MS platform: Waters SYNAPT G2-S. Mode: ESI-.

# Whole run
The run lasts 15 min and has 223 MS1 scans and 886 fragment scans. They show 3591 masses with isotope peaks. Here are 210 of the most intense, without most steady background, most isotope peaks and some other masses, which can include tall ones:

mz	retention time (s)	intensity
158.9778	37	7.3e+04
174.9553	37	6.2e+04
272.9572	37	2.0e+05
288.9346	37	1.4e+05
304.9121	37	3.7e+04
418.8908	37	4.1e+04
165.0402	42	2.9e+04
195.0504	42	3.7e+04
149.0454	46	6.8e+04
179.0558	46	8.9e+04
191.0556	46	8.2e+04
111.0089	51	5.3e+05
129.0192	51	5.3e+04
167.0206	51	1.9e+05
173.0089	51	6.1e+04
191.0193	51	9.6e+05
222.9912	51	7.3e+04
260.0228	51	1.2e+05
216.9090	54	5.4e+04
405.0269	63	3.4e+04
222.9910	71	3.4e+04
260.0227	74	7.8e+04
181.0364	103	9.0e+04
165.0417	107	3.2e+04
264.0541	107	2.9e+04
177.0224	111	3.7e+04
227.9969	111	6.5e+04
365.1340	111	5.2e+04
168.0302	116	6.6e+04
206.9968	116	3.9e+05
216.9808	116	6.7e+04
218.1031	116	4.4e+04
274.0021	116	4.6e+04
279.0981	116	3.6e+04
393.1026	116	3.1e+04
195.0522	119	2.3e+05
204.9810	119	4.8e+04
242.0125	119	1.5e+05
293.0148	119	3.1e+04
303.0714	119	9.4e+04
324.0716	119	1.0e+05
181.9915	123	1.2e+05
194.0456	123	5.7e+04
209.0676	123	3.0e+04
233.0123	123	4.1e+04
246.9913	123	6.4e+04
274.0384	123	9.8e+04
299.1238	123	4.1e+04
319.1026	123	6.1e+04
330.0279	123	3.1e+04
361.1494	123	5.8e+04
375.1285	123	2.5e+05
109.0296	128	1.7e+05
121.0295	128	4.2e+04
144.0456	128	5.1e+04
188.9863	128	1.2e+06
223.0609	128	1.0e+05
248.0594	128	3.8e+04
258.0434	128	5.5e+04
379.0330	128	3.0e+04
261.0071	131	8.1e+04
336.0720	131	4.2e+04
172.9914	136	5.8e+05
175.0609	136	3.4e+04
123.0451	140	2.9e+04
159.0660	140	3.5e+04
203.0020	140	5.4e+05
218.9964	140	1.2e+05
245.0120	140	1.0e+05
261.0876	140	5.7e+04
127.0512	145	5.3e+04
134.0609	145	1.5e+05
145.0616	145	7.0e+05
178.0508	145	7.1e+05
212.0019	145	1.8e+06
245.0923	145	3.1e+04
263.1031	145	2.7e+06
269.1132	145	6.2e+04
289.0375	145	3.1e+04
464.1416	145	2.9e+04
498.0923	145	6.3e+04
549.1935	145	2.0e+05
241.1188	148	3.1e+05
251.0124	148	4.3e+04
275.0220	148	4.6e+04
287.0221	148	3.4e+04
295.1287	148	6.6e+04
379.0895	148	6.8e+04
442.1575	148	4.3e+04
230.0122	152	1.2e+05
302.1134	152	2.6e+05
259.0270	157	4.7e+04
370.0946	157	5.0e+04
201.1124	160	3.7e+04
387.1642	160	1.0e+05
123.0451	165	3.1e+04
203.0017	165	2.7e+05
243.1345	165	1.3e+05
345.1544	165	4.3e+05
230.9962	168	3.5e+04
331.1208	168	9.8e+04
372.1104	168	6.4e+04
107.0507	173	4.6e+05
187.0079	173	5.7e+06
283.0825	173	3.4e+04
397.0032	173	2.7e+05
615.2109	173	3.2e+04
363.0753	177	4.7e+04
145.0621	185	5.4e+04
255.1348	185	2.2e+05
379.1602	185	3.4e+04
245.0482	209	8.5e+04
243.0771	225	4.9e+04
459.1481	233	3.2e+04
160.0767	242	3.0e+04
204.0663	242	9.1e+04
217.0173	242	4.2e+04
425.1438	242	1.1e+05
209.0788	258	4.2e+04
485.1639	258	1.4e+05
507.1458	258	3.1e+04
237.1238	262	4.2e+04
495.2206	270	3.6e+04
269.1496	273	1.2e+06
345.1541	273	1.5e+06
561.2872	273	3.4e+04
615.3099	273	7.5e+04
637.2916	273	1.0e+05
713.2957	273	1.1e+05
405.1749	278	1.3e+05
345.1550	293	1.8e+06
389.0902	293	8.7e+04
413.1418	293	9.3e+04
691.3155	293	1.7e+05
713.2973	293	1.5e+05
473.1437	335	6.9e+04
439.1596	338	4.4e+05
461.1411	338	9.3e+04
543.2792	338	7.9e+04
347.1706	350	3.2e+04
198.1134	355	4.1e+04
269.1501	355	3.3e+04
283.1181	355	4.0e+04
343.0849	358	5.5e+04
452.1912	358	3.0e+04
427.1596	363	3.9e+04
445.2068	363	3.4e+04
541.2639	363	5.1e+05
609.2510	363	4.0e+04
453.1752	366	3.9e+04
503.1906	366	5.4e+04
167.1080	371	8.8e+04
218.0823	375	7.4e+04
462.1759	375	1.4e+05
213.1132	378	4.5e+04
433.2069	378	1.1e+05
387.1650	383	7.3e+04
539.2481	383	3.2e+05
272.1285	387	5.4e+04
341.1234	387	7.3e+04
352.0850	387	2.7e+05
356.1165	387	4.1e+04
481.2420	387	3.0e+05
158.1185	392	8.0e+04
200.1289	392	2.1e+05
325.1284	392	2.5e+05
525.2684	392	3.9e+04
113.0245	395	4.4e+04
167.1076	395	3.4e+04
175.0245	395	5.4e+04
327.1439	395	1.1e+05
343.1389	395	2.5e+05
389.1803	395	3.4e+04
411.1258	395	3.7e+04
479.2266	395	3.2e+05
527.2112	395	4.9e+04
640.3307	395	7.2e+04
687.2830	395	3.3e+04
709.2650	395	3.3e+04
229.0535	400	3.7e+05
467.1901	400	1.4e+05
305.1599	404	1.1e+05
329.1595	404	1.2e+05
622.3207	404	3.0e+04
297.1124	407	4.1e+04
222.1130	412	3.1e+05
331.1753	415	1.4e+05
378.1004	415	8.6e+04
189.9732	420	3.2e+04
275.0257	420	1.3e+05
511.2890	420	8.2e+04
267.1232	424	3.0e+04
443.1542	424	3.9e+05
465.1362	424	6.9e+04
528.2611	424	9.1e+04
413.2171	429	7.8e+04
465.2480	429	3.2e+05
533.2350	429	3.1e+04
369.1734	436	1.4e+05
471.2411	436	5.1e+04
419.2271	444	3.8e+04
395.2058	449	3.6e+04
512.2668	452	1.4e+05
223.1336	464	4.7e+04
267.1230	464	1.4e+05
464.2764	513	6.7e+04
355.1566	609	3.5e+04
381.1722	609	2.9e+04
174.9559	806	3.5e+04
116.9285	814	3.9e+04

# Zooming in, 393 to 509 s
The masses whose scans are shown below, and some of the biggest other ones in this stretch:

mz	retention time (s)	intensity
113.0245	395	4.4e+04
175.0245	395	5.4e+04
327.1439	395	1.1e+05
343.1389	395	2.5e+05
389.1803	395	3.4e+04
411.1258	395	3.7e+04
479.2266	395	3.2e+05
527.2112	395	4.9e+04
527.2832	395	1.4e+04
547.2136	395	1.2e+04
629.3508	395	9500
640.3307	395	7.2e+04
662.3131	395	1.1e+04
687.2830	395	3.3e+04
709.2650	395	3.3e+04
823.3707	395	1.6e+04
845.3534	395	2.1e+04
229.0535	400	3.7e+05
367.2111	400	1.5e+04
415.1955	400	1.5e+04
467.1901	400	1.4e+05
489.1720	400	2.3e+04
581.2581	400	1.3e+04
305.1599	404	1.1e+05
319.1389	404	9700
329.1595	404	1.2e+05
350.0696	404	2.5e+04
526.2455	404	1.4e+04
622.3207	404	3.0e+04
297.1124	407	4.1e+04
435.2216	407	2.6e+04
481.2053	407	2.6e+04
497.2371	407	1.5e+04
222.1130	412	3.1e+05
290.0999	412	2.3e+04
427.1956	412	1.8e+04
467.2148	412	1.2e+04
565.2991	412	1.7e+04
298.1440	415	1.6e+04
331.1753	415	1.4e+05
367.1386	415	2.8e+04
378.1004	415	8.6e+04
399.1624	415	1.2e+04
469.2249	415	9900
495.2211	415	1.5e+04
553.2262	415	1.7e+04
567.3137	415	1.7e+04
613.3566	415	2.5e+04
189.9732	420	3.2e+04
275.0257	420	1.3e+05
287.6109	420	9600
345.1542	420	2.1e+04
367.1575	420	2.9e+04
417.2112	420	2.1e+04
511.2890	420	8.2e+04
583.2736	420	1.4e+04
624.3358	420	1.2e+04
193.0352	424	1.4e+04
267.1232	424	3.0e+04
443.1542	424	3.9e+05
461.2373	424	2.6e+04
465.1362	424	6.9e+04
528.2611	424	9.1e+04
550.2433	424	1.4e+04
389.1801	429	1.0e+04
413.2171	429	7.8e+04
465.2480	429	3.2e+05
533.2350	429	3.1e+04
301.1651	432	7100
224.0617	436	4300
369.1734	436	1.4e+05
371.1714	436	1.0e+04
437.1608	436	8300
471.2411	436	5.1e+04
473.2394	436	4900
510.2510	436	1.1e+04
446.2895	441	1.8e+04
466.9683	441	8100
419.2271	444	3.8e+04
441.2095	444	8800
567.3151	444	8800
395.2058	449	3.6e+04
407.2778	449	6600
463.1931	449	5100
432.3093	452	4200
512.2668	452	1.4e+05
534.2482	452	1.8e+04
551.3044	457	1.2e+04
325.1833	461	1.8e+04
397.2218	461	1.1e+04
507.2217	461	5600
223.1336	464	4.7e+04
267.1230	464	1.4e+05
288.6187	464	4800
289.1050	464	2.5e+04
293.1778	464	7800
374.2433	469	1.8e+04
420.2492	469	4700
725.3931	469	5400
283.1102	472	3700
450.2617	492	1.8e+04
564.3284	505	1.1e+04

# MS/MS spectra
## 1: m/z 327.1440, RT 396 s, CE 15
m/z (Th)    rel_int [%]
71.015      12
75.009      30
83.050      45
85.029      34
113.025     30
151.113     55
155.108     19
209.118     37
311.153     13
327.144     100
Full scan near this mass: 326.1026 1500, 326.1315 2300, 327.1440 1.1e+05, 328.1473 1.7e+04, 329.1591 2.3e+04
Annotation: Ion formula probably C16H23O7-.
Assigned peaks: m/z 327.144 precursor; m/z 209.118 C12H17O3- (loss of C4H6O4); m/z 155.108 C9H15O2- (loss of C7H8O5); m/z 151.113 C10H15O- (loss of C6H8O6); m/z 113.025 C5H5O3-; m/z 85.029 C4H5O2-; m/z 83.050 C5H7O-; m/z 75.009 C2H3O3-; m/z 71.015 C3H3O2-

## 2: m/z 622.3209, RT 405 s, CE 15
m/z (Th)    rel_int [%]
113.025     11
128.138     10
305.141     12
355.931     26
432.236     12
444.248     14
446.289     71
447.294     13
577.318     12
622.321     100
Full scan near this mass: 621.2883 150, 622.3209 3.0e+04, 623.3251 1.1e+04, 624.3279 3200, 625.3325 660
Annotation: Neutral losses: C6H8O6 to 446.289. Fragments with one fitting formula: 113.025 C5H5O3-.

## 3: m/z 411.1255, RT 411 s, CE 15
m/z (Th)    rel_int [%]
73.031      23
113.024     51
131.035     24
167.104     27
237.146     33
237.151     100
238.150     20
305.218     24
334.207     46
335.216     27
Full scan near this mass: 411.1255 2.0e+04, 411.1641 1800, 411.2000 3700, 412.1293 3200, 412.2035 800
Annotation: Fragments with one fitting formula: 113.024 C5H5O3-. Possible markers: 113.024 (hexuronic acid or hexose fragment).

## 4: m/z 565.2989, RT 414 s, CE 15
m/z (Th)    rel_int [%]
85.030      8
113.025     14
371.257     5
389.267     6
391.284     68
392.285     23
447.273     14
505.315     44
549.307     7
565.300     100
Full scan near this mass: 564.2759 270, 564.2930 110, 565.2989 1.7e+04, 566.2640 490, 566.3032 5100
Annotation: Likely formula C30H46O10 ([M-H]-, ion C30H45O10-). A better scan would help confirm this.
Assigned peaks: m/z 565.300 precursor; m/z 447.273 C26H39O6- (loss of C4H6O4); m/z 391.284 C24H39O4- (loss of C6H6O6); m/z 389.267 C24H37O4- (loss of C6H8O6); m/z 371.257 C24H35O3- (loss of C6H10O7); m/z 113.025 C5H5O3-; m/z 85.030 C4H5O2-

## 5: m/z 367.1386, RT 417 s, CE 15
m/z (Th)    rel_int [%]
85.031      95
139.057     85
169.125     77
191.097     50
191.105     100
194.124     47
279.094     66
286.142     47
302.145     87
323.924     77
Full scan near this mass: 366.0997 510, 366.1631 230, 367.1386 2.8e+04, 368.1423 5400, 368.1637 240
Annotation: Ion formula probably C16H24NaO8-. Another ion of the same compound would help confirm this. Much of the strong signal is not assigned to this ion.

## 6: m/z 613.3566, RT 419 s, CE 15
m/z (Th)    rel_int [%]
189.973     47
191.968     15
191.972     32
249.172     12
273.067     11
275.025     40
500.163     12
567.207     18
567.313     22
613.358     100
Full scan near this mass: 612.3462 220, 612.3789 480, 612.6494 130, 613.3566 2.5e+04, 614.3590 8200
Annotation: Neutral losses: C2H6O to 567.313.

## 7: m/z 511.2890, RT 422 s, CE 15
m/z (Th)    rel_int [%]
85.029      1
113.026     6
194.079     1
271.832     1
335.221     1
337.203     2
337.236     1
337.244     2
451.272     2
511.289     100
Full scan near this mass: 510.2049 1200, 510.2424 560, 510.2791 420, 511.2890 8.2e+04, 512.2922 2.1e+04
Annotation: Fragments with one fitting formula: 113.026 C5H5O3-. Possible markers: 113.026 (hexuronic acid or hexose fragment).

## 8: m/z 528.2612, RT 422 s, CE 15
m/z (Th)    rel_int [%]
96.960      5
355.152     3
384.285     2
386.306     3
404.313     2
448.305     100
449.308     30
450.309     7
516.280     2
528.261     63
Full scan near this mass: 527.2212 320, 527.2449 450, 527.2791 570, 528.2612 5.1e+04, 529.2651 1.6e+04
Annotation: Neutral losses: SO3 to 448.305. Candidate ion formulas, none certain: C26H44NO6P2-, score 0.21.

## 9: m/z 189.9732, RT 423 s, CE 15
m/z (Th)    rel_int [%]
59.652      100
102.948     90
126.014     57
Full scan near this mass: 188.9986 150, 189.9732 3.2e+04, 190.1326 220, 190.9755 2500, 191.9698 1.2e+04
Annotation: Ion formula C6H5ClNO2S-; adduct and structure open. A better scan would help confirm this. Much of the strong signal is not assigned to this ion.

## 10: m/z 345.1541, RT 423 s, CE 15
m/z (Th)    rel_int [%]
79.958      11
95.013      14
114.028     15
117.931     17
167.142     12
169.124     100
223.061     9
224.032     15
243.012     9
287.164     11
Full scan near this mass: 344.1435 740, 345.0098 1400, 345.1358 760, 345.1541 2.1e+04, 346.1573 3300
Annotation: Ion formula probably C16H25O8-. A better scan would help confirm this.
Assigned peaks: m/z 169.124 C10H17O2- (loss of C6H8O6); m/z 95.013 C5H3O2-

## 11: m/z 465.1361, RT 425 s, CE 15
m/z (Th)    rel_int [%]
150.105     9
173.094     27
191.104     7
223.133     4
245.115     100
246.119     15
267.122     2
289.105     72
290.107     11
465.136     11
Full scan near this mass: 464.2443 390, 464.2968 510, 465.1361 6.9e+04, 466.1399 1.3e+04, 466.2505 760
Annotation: Ion formula probably C20H26NaO11-. Another ion of the same compound would help confirm this.
Assigned peaks: m/z 465.136 precursor; m/z 289.105 C14H18NaO5- (loss of C6H8O6); m/z 245.115 C13H18NaO3-; m/z 191.104 C10H16NaO2-; m/z 173.094 C10H14NaO-

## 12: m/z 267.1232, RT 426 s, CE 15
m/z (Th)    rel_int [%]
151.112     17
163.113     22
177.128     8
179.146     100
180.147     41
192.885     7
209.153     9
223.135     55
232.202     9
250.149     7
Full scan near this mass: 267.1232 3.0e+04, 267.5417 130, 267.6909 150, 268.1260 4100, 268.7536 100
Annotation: Likely formula C14H20O5 ([M-H]-, ion C14H19O5-).
Possible structures for C14H20O5 [M-H]- (probability): CCCCCc1oc(CCC(=O)O)c(C(=O)O)c1C (0.45); 2-(2-carboxyethyl)-4,5-dipropylfuran-3-carboxylic acid, CCCc1oc(CCC(=O)O)c(C(=O)O)c1CCC (0.04); none of these (0.51)
Assigned peaks: m/z 223.135 C13H19O3- (loss of CO2); m/z 179.146 C12H19O- (loss of C2O4); m/z 177.128 C12H17O- (loss of C2H2O4); m/z 163.113 C11H15O- (loss of C3H4O4); m/z 151.112 C10H15O- (loss of C4H4O4)

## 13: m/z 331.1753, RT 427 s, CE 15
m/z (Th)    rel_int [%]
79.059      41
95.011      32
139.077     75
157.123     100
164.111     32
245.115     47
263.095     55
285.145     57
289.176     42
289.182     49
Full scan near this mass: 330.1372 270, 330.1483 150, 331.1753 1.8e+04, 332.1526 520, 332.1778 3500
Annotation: Ion formula C16H27O7-; adduct and structure open. A better scan would help confirm this. Much of the strong signal is not assigned to this ion.

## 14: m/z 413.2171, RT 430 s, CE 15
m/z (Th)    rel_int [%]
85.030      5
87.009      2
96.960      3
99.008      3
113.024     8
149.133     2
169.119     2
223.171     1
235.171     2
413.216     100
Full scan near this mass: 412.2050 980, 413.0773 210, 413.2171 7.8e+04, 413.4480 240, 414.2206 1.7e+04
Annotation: Ion formula probably C21H33O8-.
Assigned peaks: m/z 413.216 precursor; m/z 235.171 C15H23O2- (loss of C6H10O6); m/z 223.171 C14H23O2- (loss of C7H10O6); m/z 149.133 C11H17-; m/z 113.024 C5H5O3-; m/z 99.008 C4H3O3-; m/z 87.009 C3H3O3-; m/z 85.030 C4H5O2-

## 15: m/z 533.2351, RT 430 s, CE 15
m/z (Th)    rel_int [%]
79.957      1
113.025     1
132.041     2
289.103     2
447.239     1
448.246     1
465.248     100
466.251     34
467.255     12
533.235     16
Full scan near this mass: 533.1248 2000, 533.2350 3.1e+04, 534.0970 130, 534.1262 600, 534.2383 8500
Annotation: Tentatively Androsterone glucuronide, CC12CCC3C(CCC4CC(OC5OC(C(=O)O)C(O)C(O)C5O)CCC43C)C1CCC2=O or a related isomer (C25H38O8, [M-H+HCOONa]-). Likely class: Steroids and steroid derivatives. Another ion of the same compound would help confirm this.

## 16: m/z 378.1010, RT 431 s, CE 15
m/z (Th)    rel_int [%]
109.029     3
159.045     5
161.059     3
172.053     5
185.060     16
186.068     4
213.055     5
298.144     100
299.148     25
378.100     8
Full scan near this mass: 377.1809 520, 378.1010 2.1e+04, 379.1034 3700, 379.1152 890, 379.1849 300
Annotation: Likely formula C18H21NO6S ([M-H]-, ion C18H20NO6S-).
Assigned peaks: m/z 378.100 precursor; m/z 298.144 C18H20NO3- (loss of SO3); m/z 213.055 C13H9O3- (loss of C5H11NO3S); m/z 185.060 C12H9O2- (loss of C6H11NO4S); m/z 159.045 C10H7O2-

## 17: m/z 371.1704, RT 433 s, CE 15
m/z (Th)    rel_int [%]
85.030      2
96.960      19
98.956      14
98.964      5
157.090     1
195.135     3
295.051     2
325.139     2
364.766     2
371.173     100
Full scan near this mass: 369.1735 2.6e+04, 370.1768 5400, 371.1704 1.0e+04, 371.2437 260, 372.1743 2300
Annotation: Ion formula C19H29O5S-; adduct and structure open. The selected precursor is its M+2 isotope peak.

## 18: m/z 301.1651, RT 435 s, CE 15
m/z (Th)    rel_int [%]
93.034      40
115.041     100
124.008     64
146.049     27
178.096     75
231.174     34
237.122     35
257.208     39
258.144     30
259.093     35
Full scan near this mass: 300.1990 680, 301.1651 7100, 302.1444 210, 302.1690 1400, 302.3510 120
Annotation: Ion formula C15H25O6-; adduct and structure open. A better scan would help confirm this. Much of the strong signal is not assigned to this ion.

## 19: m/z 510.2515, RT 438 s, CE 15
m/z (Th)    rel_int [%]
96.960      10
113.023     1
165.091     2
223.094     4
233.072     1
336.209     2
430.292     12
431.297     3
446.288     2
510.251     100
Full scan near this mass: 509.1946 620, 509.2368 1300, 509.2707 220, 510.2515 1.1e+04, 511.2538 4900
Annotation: Ion formula probably C26H40NO7S-. A better scan would help confirm this.

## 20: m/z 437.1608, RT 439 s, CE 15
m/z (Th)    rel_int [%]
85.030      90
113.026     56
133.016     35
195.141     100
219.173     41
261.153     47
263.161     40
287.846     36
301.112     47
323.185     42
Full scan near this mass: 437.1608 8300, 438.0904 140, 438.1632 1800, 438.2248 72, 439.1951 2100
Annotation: Ion formula probably C20H30NaO7S-. Another ion of the same compound would help confirm this.

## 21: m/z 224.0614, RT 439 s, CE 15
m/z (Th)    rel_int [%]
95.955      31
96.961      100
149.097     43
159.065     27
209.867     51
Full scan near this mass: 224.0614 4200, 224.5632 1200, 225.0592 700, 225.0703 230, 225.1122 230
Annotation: Likely multiply charged ion. Another ion of the same compound would help confirm this.

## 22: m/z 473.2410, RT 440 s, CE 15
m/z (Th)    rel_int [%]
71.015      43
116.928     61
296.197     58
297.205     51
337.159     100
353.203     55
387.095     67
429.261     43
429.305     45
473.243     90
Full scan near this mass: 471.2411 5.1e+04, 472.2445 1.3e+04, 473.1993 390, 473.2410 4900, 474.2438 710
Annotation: Ion formula C24H39O7S-; adduct and structure open. The selected precursor is its M+2 isotope peak.

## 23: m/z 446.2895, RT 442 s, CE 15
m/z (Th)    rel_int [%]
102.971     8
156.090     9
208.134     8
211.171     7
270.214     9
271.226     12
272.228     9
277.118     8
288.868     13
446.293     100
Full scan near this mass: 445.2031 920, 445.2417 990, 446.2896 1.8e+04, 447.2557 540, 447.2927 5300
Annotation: Ion formula C26H40NO5-; adduct and structure open. A better scan would help confirm this.

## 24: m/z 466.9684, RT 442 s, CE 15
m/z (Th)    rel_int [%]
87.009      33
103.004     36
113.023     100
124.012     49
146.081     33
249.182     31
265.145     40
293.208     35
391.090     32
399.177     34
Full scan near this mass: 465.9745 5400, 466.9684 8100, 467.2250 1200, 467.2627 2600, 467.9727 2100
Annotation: Fragments with one fitting formula: 103.004 C3H3O4-, 87.009 C3H3O3-.

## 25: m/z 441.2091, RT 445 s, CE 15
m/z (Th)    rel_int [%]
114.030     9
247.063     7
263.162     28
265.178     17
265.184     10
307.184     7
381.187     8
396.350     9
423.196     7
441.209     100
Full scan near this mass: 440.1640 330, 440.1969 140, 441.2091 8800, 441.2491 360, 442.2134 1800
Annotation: Ion formula C20H34NaO9-; adduct and structure open. Another ion of the same compound would help confirm this.

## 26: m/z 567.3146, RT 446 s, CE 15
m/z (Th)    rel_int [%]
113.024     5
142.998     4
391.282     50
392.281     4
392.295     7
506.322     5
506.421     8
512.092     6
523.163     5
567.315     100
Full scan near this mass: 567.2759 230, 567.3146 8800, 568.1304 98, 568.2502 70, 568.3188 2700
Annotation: Likely formula C30H48O10 ([M-H]-, ion C30H47O10-). A better scan would help confirm this.
Possible structures for C30H48O10 [M-H]- (probability): chenodeoxycholoyl-24-O-(beta-glucuronate), CC(CCC(=O)OC1OC(C(=O)O)C(O)C(O)C1O)C1CCC2C3C(O)CC4CC(O)CCC4(C)C3CCC12C (0.11); hyodeoxycholate 6-O-(beta-glucuronate), CC(CCC(=O)O)C1CCC2C3CC(OC4OC(C(=O)O)C(O)C(O)C4O)C4CC(O)CCC4(C)C3CCC12C (0.09); deoxycholoyl-24-O-(beta-glucuronate), CC(CCC(=O)OC1OC(C(=O)O)C(O)C(O)C1O)C1CCC2C3CCC4CC(O)CCC4(C)C3CC(O)C12C (0.07); CC(CCC(=O)O)C1CCC2C3C(O)CC4CC(OC5OC(C(=O)O)C(O)C(O)C5O)CCC4(C)C3CCC12C (0.04); hyodeoxycholoyl-24-O-(beta-glucuronate), CC(CCC(=O)OC1OC(C(=O)O)C(O)C(O)C1O)C1CCC2C3CC(O)C4CC(O)CCC4(C)C3CCC12C (0.04); none of these (0.65)
Assigned peaks: m/z 567.315 precursor; m/z 391.282 C24H39O4- (loss of C6H8O6); m/z 142.998 C5H3O5-; m/z 113.024 C5H5O3-

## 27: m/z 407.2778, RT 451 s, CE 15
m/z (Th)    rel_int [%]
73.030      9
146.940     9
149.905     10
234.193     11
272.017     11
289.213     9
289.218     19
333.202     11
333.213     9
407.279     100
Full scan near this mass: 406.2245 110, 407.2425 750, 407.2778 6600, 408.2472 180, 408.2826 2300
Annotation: Ion formula C24H39O5-; adduct and structure open. A better scan would help confirm this.

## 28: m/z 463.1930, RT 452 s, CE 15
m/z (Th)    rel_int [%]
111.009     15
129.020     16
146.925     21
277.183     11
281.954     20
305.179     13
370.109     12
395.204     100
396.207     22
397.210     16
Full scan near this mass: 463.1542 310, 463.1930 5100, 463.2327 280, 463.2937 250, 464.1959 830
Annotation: Ion formula probably C22H32NaO9-. Another ion of the same compound would help confirm this.
Assigned peaks: m/z 277.183 C17H25O3- (loss of C5H7NaO6); m/z 129.020 C5H5O4-; m/z 111.009 C5H3O3-

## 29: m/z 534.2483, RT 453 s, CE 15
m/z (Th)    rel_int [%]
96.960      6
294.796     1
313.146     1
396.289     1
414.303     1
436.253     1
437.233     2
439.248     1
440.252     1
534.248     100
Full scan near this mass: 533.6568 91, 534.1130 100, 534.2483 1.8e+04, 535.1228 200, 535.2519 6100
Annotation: Tentatively Sulfoglycolithocholic acid, CC(CCC(=O)NCC(=O)O)C1CCC2C3CCC4CC(OS(=O)(=O)O)CCC4(C)C3CCC12C (C26H43NO7S, [M+Na-2H]-). Another ion of the same compound would help confirm this.
Assigned peaks: m/z 534.248 precursor; m/z 396.289 C24H39NNaO2- (loss of C2H2O5S); m/z 96.960 HO4S-

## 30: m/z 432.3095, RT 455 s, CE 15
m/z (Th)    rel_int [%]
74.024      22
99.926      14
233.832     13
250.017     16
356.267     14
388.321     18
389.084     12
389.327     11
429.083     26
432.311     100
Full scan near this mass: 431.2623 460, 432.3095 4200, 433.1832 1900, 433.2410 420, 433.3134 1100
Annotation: Ion formula probably C26H42NO4-. Possibly formed in the source.

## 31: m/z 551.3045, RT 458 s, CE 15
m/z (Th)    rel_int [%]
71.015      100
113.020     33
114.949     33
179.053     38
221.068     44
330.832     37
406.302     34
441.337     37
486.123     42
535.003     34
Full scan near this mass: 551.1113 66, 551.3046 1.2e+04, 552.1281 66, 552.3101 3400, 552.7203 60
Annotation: Fragments with one fitting formula: 71.015 C3H3O2-.

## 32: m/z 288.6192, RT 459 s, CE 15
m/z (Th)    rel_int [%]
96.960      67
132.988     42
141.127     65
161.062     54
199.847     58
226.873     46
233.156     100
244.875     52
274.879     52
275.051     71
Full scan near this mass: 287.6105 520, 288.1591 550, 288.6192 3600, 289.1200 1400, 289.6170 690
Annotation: Likely multiply charged ion. Another ion of the same compound would help confirm this. The spectrum may be mixed.

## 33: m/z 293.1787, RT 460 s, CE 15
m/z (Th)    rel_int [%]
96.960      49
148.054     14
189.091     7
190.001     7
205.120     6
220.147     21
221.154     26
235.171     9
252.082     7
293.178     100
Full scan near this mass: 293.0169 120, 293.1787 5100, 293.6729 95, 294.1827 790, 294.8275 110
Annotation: Likely formula C14H30O4S ([M-H]-, ion C14H29O4S-).

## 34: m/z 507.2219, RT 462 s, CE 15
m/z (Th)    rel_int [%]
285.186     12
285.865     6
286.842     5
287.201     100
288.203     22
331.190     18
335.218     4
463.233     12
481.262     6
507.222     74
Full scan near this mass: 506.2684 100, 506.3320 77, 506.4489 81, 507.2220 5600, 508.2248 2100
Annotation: Ion formula probably C26H35O10-.
Assigned peaks: m/z 507.222 precursor; m/z 463.233 C25H35O8- (loss of CO2); m/z 331.190 C20H27O4- (loss of C6H8O6); m/z 287.201 C19H27O2-; m/z 285.186 C19H25O2-

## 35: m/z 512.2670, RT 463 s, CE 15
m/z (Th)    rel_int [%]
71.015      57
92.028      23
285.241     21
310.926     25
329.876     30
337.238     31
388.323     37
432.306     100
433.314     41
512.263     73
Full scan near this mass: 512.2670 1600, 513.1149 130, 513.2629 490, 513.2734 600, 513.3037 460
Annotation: Comes out with scan 29, and together they fit one molecule, C26H43NO7S, as [M+Na-2H]- there and [M-H]- here. Going by this scan only: Fragments with one fitting formula: 71.015 C3H3O2-.

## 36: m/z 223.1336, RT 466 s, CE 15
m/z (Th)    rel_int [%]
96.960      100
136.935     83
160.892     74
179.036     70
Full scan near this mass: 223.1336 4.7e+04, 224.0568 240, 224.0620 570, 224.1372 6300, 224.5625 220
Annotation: Ion formula C13H19O3-; adduct and structure open. A better scan would help confirm this. Much of the strong signal is not assigned to this ion.

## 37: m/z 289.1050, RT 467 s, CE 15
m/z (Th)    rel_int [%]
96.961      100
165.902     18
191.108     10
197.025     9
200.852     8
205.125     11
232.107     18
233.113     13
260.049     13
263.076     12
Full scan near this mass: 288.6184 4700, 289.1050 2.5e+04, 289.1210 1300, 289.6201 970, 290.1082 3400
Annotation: Ion formula C14H18NaO5-; adduct and structure open. Another ion of the same compound would help confirm this. Much of the strong signal is not assigned to this ion.

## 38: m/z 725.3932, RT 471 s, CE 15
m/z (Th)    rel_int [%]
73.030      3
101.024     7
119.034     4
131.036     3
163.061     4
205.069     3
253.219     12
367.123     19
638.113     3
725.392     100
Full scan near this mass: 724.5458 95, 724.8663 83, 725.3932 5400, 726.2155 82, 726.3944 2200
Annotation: Fragments with one fitting formula: 101.024 C4H5O3-, 73.030 C3H5O2-.

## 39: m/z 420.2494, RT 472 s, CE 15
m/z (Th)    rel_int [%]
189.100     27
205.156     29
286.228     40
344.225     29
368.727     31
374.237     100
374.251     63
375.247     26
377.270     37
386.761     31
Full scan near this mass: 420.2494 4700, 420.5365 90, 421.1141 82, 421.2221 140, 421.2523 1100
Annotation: Ion formula probably C22H34N3O5-. A better scan would help confirm this.

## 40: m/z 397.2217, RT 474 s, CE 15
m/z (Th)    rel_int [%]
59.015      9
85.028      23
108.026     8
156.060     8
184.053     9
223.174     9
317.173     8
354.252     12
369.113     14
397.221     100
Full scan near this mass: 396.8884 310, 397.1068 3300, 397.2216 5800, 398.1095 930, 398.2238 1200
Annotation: Ion formula probably C21H33O7-.

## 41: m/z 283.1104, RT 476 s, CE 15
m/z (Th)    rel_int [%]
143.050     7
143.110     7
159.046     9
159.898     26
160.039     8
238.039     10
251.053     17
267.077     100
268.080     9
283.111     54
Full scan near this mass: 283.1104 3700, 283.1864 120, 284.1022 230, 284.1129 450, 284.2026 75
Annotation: Candidate ion formulas, none certain: C14H20O4P-, score 0.37.

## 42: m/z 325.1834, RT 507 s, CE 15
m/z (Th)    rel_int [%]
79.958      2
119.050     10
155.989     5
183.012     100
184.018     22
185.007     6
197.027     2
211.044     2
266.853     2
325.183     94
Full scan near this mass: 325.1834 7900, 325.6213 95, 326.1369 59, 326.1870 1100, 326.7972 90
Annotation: Tentatively 4-dodecan-6-ylbenzenesulfonic acid, CCCCCCC(CCCCC)c1ccc(S(=O)(=O)O)cc1 or a related isomer (C18H30O3S, [M-H]-). Likely class: Benzene and substituted derivatives. A better scan would help confirm this.
Assigned peaks: m/z 325.183 precursor; m/z 183.012 C8H7O3S- (loss of C10H22); m/z 119.050 C8H7O-

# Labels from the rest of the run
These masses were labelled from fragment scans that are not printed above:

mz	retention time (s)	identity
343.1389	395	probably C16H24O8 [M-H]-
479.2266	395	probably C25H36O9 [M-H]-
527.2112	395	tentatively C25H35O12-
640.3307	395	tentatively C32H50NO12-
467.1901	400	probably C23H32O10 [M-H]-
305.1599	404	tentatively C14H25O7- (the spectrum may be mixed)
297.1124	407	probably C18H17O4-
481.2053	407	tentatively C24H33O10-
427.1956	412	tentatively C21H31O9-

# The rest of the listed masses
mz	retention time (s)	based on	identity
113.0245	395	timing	probably an in-source fragment of the molecule that gives 327.1439 (tentatively C16H23O7-)
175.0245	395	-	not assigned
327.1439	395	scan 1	tentatively C16H23O7-
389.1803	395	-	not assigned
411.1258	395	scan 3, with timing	probably [M-H+HCOONa]- of the molecule that gives 343.1389 (C16H24O8)
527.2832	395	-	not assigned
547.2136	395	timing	probably [M-H+HCOONa]- of the molecule that gives 479.2266 (C25H36O9)
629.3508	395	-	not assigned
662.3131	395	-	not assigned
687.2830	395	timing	probably [2M-H]- of the molecule that gives 343.1389 (C16H24O8)
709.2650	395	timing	probably [2M+Na-2H]- of the molecule that gives 343.1389 (C16H24O8)
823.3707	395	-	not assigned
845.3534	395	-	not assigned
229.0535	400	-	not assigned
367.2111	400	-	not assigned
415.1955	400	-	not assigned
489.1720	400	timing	probably [M+Na-2H]- of the molecule that gives 467.1901 (C23H32O10)
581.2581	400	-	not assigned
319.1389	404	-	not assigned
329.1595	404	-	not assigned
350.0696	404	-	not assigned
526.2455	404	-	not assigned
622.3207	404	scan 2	not assigned
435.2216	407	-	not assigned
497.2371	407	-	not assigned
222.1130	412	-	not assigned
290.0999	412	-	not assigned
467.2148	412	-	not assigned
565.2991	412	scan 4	probably C30H46O10 [M-H]-
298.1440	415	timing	probably an in-source fragment of the molecule that gives 378.1004 (C18H21NO6S)
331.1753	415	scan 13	probably C16H27O7- (the spectrum may be mixed)
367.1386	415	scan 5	tentatively C16H24NaO8- (the spectrum may be mixed)
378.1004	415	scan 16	probably C18H21NO6S [M-H]-
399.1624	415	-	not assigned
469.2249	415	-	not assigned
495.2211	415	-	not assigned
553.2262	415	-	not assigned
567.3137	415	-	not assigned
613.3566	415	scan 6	not assigned
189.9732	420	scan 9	probably C6H5ClNO2S- (the spectrum may be mixed)
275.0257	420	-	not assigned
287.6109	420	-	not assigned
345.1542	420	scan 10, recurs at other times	tentatively C16H25O8- (perhaps background, or a peak's tail)
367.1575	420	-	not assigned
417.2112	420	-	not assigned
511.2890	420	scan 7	not assigned
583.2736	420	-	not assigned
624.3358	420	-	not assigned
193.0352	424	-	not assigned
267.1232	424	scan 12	probably C14H20O5 [M-H]-
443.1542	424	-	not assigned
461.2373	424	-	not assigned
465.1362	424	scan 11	tentatively C20H26NaO11-
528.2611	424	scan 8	not assigned
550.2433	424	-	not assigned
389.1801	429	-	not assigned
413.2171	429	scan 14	tentatively C21H33O8-
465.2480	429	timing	probably [M-H]- of the molecule that gives 533.2350 (tentatively Androsterone glucuronide or an isomer)
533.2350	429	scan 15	tentatively Androsterone glucuronide or an isomer, C25H38O8 [M-H+HCOONa]-
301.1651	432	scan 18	probably C15H25O6- (the spectrum may be mixed)
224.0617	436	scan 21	probably a multiply charged ion
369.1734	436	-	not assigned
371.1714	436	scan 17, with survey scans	probably an isotope peak of 369.1734
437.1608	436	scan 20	tentatively C20H30NaO7S-
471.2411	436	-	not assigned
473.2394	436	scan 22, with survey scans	probably an isotope peak of 471.2411
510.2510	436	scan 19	tentatively C26H40NO7S-
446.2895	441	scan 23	probably C26H40NO5-
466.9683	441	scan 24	not assigned
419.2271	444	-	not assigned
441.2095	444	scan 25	probably C20H34NaO9-
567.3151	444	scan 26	probably C30H48O10 [M-H]-
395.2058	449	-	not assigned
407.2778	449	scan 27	probably C24H39O5-
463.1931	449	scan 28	tentatively C22H32NaO9-
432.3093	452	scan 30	tentatively C26H42NO4-
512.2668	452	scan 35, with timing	probably [M-H]- of the molecule that gives 534.2482 (tentatively Sulfoglycolithocholic acid)
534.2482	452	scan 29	tentatively Sulfoglycolithocholic acid, C26H43NO7S [M+Na-2H]-
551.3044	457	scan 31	not assigned
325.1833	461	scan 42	tentatively 4-dodecan-6-ylbenzenesulfonic acid or an isomer, C18H30O3S [M-H]-, usually a lab contaminant
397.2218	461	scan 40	tentatively C21H33O7-
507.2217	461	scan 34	tentatively C26H35O10-
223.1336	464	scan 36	probably C13H19O3- (the spectrum may be mixed)
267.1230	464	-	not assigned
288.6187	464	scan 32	probably a multiply charged ion
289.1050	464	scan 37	probably C14H18NaO5- (the spectrum may be mixed)
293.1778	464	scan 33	probably C14H30O4S [M-H]-
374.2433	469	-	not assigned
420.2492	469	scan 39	tentatively C22H34N3O5-
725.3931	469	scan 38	not assigned
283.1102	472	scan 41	not assigned
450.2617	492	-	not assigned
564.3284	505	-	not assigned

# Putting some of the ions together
- At 395 s, 2 masses probably come from one molecule, C25H36O9: 479.2266 [M-H]- and 547.2136 [M-H+HCOONa]-.
- At 395 s, 4 masses probably come from one molecule, C16H24O8: 343.1389 [M-H]-, 411.1258 [M-H+HCOONa]-, 687.2830 [2M-H]- and 709.2650 [2M+Na-2H]-.
- At 400 s, 2 masses probably come from one molecule, C23H32O10: 467.1901 [M-H]- and 489.1720 [M+Na-2H]-.
- At 415 s, 2 masses probably come from one molecule, C18H21NO6S: 378.1004 [M-H]- and 298.1440 fragment.
- At 429 s, 2 masses probably come from one molecule, tentatively Androsterone glucuronide or an isomer (C25H38O8): 533.2350 [M-H+HCOONa]- and 465.2480 [M-H]-.
- At 452 s, 2 masses probably come from one molecule, tentatively Sulfoglycolithocholic acid (C26H43NO7S): 534.2482 [M+Na-2H]- and 512.2668 [M-H]-.